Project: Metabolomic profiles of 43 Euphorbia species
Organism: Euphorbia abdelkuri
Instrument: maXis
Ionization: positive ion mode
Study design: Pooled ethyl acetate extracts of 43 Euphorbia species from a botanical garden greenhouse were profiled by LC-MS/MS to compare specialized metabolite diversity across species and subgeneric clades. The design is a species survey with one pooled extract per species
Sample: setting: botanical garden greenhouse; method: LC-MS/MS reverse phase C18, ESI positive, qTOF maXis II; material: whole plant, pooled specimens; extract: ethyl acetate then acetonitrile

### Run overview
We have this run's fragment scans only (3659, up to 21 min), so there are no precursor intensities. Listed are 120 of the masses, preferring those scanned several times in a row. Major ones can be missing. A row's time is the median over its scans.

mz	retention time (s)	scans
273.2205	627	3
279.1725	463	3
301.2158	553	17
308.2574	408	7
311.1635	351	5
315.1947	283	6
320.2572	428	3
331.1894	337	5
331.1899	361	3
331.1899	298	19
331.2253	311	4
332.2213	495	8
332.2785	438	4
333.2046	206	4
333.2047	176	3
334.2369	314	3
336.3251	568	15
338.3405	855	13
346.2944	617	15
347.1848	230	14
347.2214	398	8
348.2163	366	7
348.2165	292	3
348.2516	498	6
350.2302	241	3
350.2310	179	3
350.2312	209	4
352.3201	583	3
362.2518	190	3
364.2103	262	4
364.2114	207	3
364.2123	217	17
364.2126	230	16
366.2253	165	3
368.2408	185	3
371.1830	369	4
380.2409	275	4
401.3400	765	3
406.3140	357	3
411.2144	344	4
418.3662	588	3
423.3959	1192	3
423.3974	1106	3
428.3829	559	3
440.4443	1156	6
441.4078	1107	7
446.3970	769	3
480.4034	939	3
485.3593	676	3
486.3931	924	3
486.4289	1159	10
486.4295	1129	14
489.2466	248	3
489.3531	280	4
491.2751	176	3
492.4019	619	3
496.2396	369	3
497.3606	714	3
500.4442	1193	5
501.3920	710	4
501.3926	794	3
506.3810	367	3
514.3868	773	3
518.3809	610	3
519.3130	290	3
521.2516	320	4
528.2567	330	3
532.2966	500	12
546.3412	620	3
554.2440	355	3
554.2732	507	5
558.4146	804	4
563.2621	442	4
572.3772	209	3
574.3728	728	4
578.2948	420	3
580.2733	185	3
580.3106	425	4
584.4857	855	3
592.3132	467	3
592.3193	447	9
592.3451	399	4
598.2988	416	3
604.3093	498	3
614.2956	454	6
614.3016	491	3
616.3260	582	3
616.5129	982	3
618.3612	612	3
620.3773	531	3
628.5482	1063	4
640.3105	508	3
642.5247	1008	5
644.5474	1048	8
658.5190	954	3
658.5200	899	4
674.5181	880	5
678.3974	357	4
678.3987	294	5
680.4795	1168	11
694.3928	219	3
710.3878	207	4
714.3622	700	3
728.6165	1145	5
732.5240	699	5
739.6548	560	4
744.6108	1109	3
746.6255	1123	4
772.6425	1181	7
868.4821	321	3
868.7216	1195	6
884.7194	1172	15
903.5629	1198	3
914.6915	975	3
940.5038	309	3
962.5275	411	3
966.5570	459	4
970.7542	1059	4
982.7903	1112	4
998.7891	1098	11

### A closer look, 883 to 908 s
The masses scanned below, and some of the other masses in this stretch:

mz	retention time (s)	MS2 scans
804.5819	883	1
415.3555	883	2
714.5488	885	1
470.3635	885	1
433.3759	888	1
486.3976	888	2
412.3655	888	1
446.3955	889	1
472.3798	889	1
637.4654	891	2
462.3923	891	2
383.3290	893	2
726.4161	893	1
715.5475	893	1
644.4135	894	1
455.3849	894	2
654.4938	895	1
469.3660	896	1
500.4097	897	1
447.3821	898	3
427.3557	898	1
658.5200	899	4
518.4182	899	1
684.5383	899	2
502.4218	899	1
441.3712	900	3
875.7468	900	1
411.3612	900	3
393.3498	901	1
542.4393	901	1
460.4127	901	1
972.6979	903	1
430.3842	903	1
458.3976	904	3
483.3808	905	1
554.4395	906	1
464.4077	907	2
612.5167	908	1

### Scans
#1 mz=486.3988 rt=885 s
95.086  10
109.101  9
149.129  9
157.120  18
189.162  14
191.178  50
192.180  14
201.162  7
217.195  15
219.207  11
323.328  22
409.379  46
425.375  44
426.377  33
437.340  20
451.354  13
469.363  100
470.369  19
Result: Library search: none. No confident formula. Neutral losses: C2H4O2 to 426.377. Fragments with one fitting formula: 109.101 C8H13+.

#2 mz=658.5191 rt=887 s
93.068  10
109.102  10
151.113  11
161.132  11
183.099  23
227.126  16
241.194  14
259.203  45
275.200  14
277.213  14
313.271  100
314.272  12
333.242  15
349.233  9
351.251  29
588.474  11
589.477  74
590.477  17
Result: Best ion formula, uncertain: C37H72NO8+. The call may need more than this one scan.
Fragment ions: 590.477 C36H64NO5+ | 351.251 C21H35O4+ | 333.242 C24H31N+• | 313.271 C19H37O3+ | 275.200 C18H27O2+ | 259.203 C18H27O+ | 241.194 C18H25+ | 227.126 C12H19O4+ | 161.132 C12H17+ | 93.068 C7H9+

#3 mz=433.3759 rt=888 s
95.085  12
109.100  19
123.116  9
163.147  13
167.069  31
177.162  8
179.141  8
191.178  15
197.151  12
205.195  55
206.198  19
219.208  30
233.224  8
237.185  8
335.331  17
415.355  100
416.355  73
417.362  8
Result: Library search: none. No confident formula. Fragments with one fitting formula: 163.147 C12H19+, 123.116 C9H15+, 95.085 C7H11+.

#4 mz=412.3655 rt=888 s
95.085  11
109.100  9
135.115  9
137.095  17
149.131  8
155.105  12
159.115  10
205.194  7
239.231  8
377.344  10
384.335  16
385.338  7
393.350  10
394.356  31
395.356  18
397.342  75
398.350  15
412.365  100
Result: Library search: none. No confident formula. Fragments with one fitting formula: 109.100 C8H13+, 95.085 C7H11+.

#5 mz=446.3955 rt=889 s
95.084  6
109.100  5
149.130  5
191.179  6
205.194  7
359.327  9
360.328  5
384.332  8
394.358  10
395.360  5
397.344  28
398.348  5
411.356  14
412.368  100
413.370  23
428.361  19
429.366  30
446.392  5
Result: C29H52NO2+; most likely C29H48O2 as [M+NH4]+. No structure assigned.
Fragment ions: 446.392 C29H52NO2+ precursor | 428.361 C29H48O2+• | 412.368 C29H48O+• | 397.344 C28H45O+ | 394.358 C29H46+• | 359.327 C25H43O+ (loss of C4H9NO) | 205.194 C15H25+ | 109.100 C8H13+

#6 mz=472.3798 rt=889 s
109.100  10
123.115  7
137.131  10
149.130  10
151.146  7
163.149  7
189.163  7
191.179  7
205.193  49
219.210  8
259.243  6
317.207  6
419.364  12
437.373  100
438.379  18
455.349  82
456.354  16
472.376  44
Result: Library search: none. No confident formula. Fragments with one fitting formula: 109.100 C8H13+.

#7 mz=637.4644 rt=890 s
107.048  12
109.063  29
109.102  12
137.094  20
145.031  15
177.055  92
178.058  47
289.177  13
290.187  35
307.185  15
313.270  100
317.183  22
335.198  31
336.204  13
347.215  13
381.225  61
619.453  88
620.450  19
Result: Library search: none. No confident formula. Neutral losses: H2O to 619.453.

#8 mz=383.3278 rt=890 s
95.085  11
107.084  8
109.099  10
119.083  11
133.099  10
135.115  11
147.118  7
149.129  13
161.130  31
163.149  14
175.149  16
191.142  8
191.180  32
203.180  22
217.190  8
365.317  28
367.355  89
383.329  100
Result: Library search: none. No confident formula. Neutral losses: H2O to 365.317. Fragments with one fitting formula: 135.115 C10H15+, 107.084 C8H11+, 95.085 C7H11+.

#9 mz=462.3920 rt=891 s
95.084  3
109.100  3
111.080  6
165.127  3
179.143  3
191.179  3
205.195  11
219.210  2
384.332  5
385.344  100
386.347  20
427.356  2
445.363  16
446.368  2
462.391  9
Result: C29H52NO3+; most likely C29H48O3 as [M+NH4]+. No structure assigned.
Fragment ions: 462.391 C29H52NO3+ precursor | 445.363 C29H49O3+ (loss of NH3) | 385.344 C27H45O+ (loss of C2H7NO2) | 205.195 C15H25+ | 111.080 C7H11O+

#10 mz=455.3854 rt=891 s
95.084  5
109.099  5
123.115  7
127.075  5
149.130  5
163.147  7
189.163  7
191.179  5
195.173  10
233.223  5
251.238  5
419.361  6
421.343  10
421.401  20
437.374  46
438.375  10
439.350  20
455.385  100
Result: Best ion formula, uncertain: C31H51O2+.
Candidates for C31H50O2 [M+H]+, with the chance of each: C=C(C)C1CCC2(C(C)=O)CCC3(C)C(CCC4C5(C)CCC(O)C(C)(C)C5CCC43C)C12, p=0.13 | C=CC12CCC(C(C)CCC=C(C)CO)C1(C)CCC13CC14CCC(O)C(C)(C)C4CCC23, p=0.11 | Suberosol, C=C(CCC(C)C1CC(O)C2(C)C3=CCC4C(C)(CCC(O)C4(C)C)C3=CCC12C)C(C)C, p=0.09 | none of these, p=0.67
Fragment ions: 455.385 C31H51O2+ precursor | 437.374 C31H49O+ (loss of H2O) | 421.343 C30H45O+ | 195.173 C13H23O+ | 189.163 C14H21+ | 163.147 C12H19+ | 127.075 C7H11O2+ | 123.115 C9H15+

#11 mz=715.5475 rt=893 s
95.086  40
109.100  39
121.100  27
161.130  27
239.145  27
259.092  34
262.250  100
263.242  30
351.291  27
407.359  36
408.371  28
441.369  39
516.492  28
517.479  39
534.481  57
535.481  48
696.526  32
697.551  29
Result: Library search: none. No confident formula. Fragments with one fitting formula: 109.100 C8H13+, 95.086 C7H11+.

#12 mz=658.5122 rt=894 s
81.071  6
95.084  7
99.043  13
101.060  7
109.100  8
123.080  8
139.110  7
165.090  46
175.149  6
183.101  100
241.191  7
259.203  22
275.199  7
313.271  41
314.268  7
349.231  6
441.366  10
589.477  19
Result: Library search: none. Ranked ion formulas (unconfirmed): C39H68N3O5+ 0.16. Fragments with one fitting formula: 123.080 C8H11O+, 109.100 C8H13+, 101.060 C5H9O2+.

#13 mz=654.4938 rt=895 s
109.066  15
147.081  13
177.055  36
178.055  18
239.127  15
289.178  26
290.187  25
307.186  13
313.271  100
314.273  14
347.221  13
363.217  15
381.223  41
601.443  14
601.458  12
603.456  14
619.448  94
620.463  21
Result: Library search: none. No confident formula.

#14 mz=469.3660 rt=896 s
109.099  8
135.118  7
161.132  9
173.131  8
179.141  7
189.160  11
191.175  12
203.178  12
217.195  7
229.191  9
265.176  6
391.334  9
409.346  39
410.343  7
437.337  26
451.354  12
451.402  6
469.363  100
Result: The ion is C31H49O3+.

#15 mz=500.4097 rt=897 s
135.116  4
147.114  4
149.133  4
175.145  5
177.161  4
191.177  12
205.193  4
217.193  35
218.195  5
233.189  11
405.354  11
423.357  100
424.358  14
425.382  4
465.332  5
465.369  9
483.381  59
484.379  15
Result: C32H54NO3+; most likely C32H50O3 as [M+NH4]+. No structure assigned.
Fragment ions: 483.381 C32H51O3+ (loss of NH3) | 465.369 C32H49O2+ (loss of H2O + NH3) | 423.357 C30H47O+ (loss of C2H7NO2) | 233.189 C16H25O+ | 217.193 C16H25+ | 205.193 C15H25+ | 135.116 C10H15+

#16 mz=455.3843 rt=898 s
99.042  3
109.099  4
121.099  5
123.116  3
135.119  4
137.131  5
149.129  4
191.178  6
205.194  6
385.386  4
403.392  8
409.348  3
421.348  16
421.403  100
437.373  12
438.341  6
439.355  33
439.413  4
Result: Best ion formula, uncertain: C31H51O2+. This scan alone may not settle the call. Some main peaks are unassigned, so the spectrum may be mixed.

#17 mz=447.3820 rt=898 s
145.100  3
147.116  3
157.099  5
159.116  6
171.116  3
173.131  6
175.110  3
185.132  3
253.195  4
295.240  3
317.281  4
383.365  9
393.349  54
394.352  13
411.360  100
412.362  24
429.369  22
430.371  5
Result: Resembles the [M+H]+ spectrum of cholestan-6-oxo-3,5-diol (LMST01010126) (CC(C)CCCC(C)C1CCC2C3CC(=O)C4(O)CC(O)CCC4(C)C3CCC12C, m/z 419.3520); the precursor differs by +C2H4. So [M+H]+ of C29H50O3. The link is tentative.
Fragment ions: 429.369 C29H49O2+ (loss of H2O) | 411.360 C29H47O+ (loss of 2 H2O) | 393.349 C29H45+ (loss of 3 H2O) | 383.365 C28H47+ (loss of CH2O2 + H2O) | 185.132 C14H17+ | 175.110 C12H15O+ | 173.131 C13H17+ | 171.116 C13H15+ | 159.116 C12H15+ | 157.099 C12H13+ | 147.116 C11H15+ | 145.100 C11H13+

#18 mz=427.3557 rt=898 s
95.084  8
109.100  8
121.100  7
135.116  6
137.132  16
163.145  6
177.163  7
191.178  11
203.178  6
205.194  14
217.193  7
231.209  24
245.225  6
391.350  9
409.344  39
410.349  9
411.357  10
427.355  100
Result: Best ion formula, uncertain: C29H47O2+.
Fragment ions: 427.355 C29H47O2+ precursor | 409.344 C29H45O+ (loss of H2O) | 245.225 C18H29+ | 231.209 C17H27+ | 217.193 C16H25+ | 205.194 C15H25+ | 203.178 C15H23+ | 177.163 C13H21+ | 137.132 C10H17+ | 135.116 C10H15+ | 109.100 C8H13+ | 95.084 C7H11+

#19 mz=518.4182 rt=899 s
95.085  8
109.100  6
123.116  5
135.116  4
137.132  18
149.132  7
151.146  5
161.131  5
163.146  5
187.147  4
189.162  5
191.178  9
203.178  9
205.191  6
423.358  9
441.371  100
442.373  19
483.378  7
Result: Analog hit: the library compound | CC(=O)OC1CC(=O)C2(C)C(CCC3(C)C2CCC2C4(C)CCC(C(C)C)=C4CCC23C)C1(C)C | [M+NH4]+ | delta +18.0106 | +H2O. That gives C32H56NO4+. The formula is firmer than the structure.
Fragment ions: 441.371 C30H49O2+ (loss of C2H7NO2) | 423.358 C30H47O+ | 203.178 C15H23+ | 189.162 C14H21+ | 187.147 C14H19+ | 163.146 C12H19+ | 161.131 C12H17+ | 137.132 C10H17+ | 135.116 C10H15+ | 123.116 C9H15+ | 109.100 C8H13+ | 95.085 C7H11+

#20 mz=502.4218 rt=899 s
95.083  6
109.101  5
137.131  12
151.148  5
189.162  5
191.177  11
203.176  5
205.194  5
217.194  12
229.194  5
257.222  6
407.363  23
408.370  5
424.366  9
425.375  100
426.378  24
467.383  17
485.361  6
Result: C32H56NO3+; most likely C32H52O3 as [M+NH4]+. No structure assigned. Likely class: Prenol lipids.
Fragment ions: 467.383 C32H51O2+ (loss of H2O + NH3) | 425.375 C30H49O+ (loss of C2H7NO2) | 407.363 C30H47+ | 229.194 C17H25+ | 217.194 C16H25+ | 205.194 C15H25+ | 189.162 C14H21+ | 151.148 C11H19+ | 137.131 C10H17+ | 109.101 C8H13+

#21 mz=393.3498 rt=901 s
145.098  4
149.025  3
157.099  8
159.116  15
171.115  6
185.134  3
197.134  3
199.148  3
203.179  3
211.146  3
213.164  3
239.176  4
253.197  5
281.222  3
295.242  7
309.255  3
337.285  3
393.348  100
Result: The ion is C29H45+. This ion alone may not settle the call.

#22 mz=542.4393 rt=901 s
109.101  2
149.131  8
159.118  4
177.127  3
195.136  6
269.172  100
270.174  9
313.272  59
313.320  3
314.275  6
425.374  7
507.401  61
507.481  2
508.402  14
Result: Best ion formula, uncertain: C31H60NO6+.
Fragment ions: 507.401 C31H55O5+ (loss of H2O + NH3) | 425.374 C30H49O+ | 313.272 C19H37O3+ | 269.172 C15H25O4+ | 195.136 C12H19O2+

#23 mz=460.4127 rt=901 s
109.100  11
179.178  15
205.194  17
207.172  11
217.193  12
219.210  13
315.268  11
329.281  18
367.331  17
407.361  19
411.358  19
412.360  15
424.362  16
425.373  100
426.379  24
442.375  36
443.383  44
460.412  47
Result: The ion is C30H54NO2+. This scan alone may not settle the call.

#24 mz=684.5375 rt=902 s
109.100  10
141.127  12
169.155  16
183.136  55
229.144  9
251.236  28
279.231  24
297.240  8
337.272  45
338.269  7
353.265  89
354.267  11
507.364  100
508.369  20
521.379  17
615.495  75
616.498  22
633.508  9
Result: Best ion formula, uncertain: C39H74NO8+.

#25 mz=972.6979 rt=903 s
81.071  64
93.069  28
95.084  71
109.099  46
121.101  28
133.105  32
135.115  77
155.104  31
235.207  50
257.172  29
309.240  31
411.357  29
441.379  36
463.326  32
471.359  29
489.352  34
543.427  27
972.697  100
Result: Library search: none. No confident formula. Fragments with one fitting formula: 135.115 C10H15+, 95.084 C7H11+, 93.069 C7H9+.

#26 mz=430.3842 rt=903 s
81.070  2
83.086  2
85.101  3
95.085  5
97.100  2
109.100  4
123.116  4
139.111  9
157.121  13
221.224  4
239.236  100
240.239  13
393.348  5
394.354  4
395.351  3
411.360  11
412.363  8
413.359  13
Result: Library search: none. No confident formula. Fragments with one fitting formula: 139.111 C9H15O+, 95.085 C7H11+.

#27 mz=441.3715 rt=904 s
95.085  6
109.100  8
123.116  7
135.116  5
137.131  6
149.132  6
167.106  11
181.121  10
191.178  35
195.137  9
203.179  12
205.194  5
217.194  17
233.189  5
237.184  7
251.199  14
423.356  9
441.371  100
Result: The ion is C30H49O2+.
Fragment ions: 441.371 C30H49O2+ precursor | 251.199 C16H27O2+ | 233.189 C16H25O+ | 217.194 C16H25+ | 205.194 C15H25+ | 203.179 C15H23+ | 195.137 C12H19O2+ | 181.121 C11H17O2+ | 167.106 C10H15O2+ | 137.131 C10H17+ | 135.116 C10H15+ | 123.116 C9H15+ | 109.100 C8H13+ | 95.085 C7H11+

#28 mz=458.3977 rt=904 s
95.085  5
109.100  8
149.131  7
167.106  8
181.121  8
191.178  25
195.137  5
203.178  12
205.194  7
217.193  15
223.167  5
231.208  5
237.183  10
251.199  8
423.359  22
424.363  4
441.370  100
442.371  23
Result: C30H52NO2+; most likely C30H48O2 as [M+NH4]+. No structure assigned.
Fragment ions: 441.370 C30H49O2+ (loss of NH3) | 423.359 C30H47O+ (loss of H2O + NH3) | 251.199 C16H27O2+ | 237.183 C15H25O2+ | 231.208 C17H27+ | 223.167 C14H23O2+ | 217.193 C16H25+ | 205.194 C15H25+ | 203.178 C15H23+ | 195.137 C12H19O2+ | 181.121 C11H17O2+ | 167.106 C10H15O2+ | 109.100 C8H13+ | 95.085 C7H11+

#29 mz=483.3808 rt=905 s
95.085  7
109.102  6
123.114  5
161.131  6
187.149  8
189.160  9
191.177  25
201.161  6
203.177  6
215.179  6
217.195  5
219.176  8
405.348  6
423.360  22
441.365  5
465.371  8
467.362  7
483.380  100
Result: The ion is C32H51O3+. This scan alone may not settle the call.

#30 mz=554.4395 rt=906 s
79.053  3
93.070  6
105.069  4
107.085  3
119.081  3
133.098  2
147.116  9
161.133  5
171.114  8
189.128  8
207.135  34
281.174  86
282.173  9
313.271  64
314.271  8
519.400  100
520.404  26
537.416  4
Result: Best ion formula, uncertain: C32H60NO6+.
Fragment ions: 519.400 C32H55O5+ (loss of H2O + NH3) | 313.271 C19H37O3+ | 281.174 C16H25O4+ | 147.116 C11H15+ | 105.069 C8H9+ | 93.070 C7H9+

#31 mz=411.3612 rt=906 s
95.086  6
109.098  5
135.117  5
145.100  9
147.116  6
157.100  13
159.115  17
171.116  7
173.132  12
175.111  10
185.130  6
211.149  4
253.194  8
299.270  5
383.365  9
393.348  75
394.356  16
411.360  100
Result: The ion is C29H47O+. Likely class: Steroids and steroid derivatives.
Fragment ions: 411.360 C29H47O+ precursor | 394.356 C29H46+• | 393.348 C29H45+ (loss of H2O) | 383.365 C28H47+ (loss of CO) | 299.270 C22H35+ | 253.194 C19H25+ | 175.111 C12H15O+ | 173.132 C13H17+ | 171.116 C13H15+ | 159.115 C12H15+ | 157.100 C12H13+ | 147.116 C11H15+ | 145.100 C11H13+ | 135.117 C10H15+ | 95.086 C7H11+

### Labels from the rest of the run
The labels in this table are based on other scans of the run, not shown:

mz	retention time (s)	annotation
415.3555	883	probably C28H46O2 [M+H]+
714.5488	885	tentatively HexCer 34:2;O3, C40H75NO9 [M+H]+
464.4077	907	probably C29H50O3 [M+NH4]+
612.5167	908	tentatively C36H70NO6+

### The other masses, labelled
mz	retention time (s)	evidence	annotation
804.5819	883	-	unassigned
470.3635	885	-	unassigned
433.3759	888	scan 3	unassigned
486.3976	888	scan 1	unassigned
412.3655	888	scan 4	unassigned
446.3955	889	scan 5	probably C29H48O2 [M+NH4]+
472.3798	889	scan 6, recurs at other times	unassigned (perhaps background, or a peak's tail)
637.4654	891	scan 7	unassigned
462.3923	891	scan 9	probably C29H48O3 [M+NH4]+
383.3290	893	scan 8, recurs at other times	unassigned (perhaps background, or a peak's tail)
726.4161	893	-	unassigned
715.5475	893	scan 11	unassigned
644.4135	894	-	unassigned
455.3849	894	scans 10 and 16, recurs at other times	tentatively C31H51O2+ (perhaps background, or a peak's tail)
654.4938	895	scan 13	unassigned
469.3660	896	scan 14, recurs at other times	probably C31H49O3+ (perhaps background, or a peak's tail)
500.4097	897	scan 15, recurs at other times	probably C32H50O3 [M+NH4]+ (perhaps background, or a peak's tail)
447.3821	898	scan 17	probably C29H50O3 [M+H]+
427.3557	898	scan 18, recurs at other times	tentatively C29H47O2+ (perhaps background, or a peak's tail)
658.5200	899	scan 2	tentatively C37H72NO8+
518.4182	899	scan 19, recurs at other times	C32H56NO4+ (perhaps background, or a peak's tail)
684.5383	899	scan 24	tentatively C39H74NO8+
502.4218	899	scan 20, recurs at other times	probably C32H52O3 [M+NH4]+ (perhaps background, or a peak's tail)
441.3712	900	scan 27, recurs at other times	C30H49O2+ (perhaps background, or a peak's tail)
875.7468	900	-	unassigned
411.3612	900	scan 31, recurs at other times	C29H47O+ (perhaps background, or a peak's tail)
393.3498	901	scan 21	probably C29H45+
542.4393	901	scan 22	tentatively C31H60NO6+
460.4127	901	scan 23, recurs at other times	probably C30H54NO2+ (perhaps background, or a peak's tail)
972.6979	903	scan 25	unassigned
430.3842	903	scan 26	unassigned
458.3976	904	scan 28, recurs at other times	probably C30H48O2 [M+NH4]+ (perhaps background, or a peak's tail)
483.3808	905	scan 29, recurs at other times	probably C32H51O3+ (perhaps background, or a peak's tail)
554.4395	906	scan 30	tentatively C32H60NO6+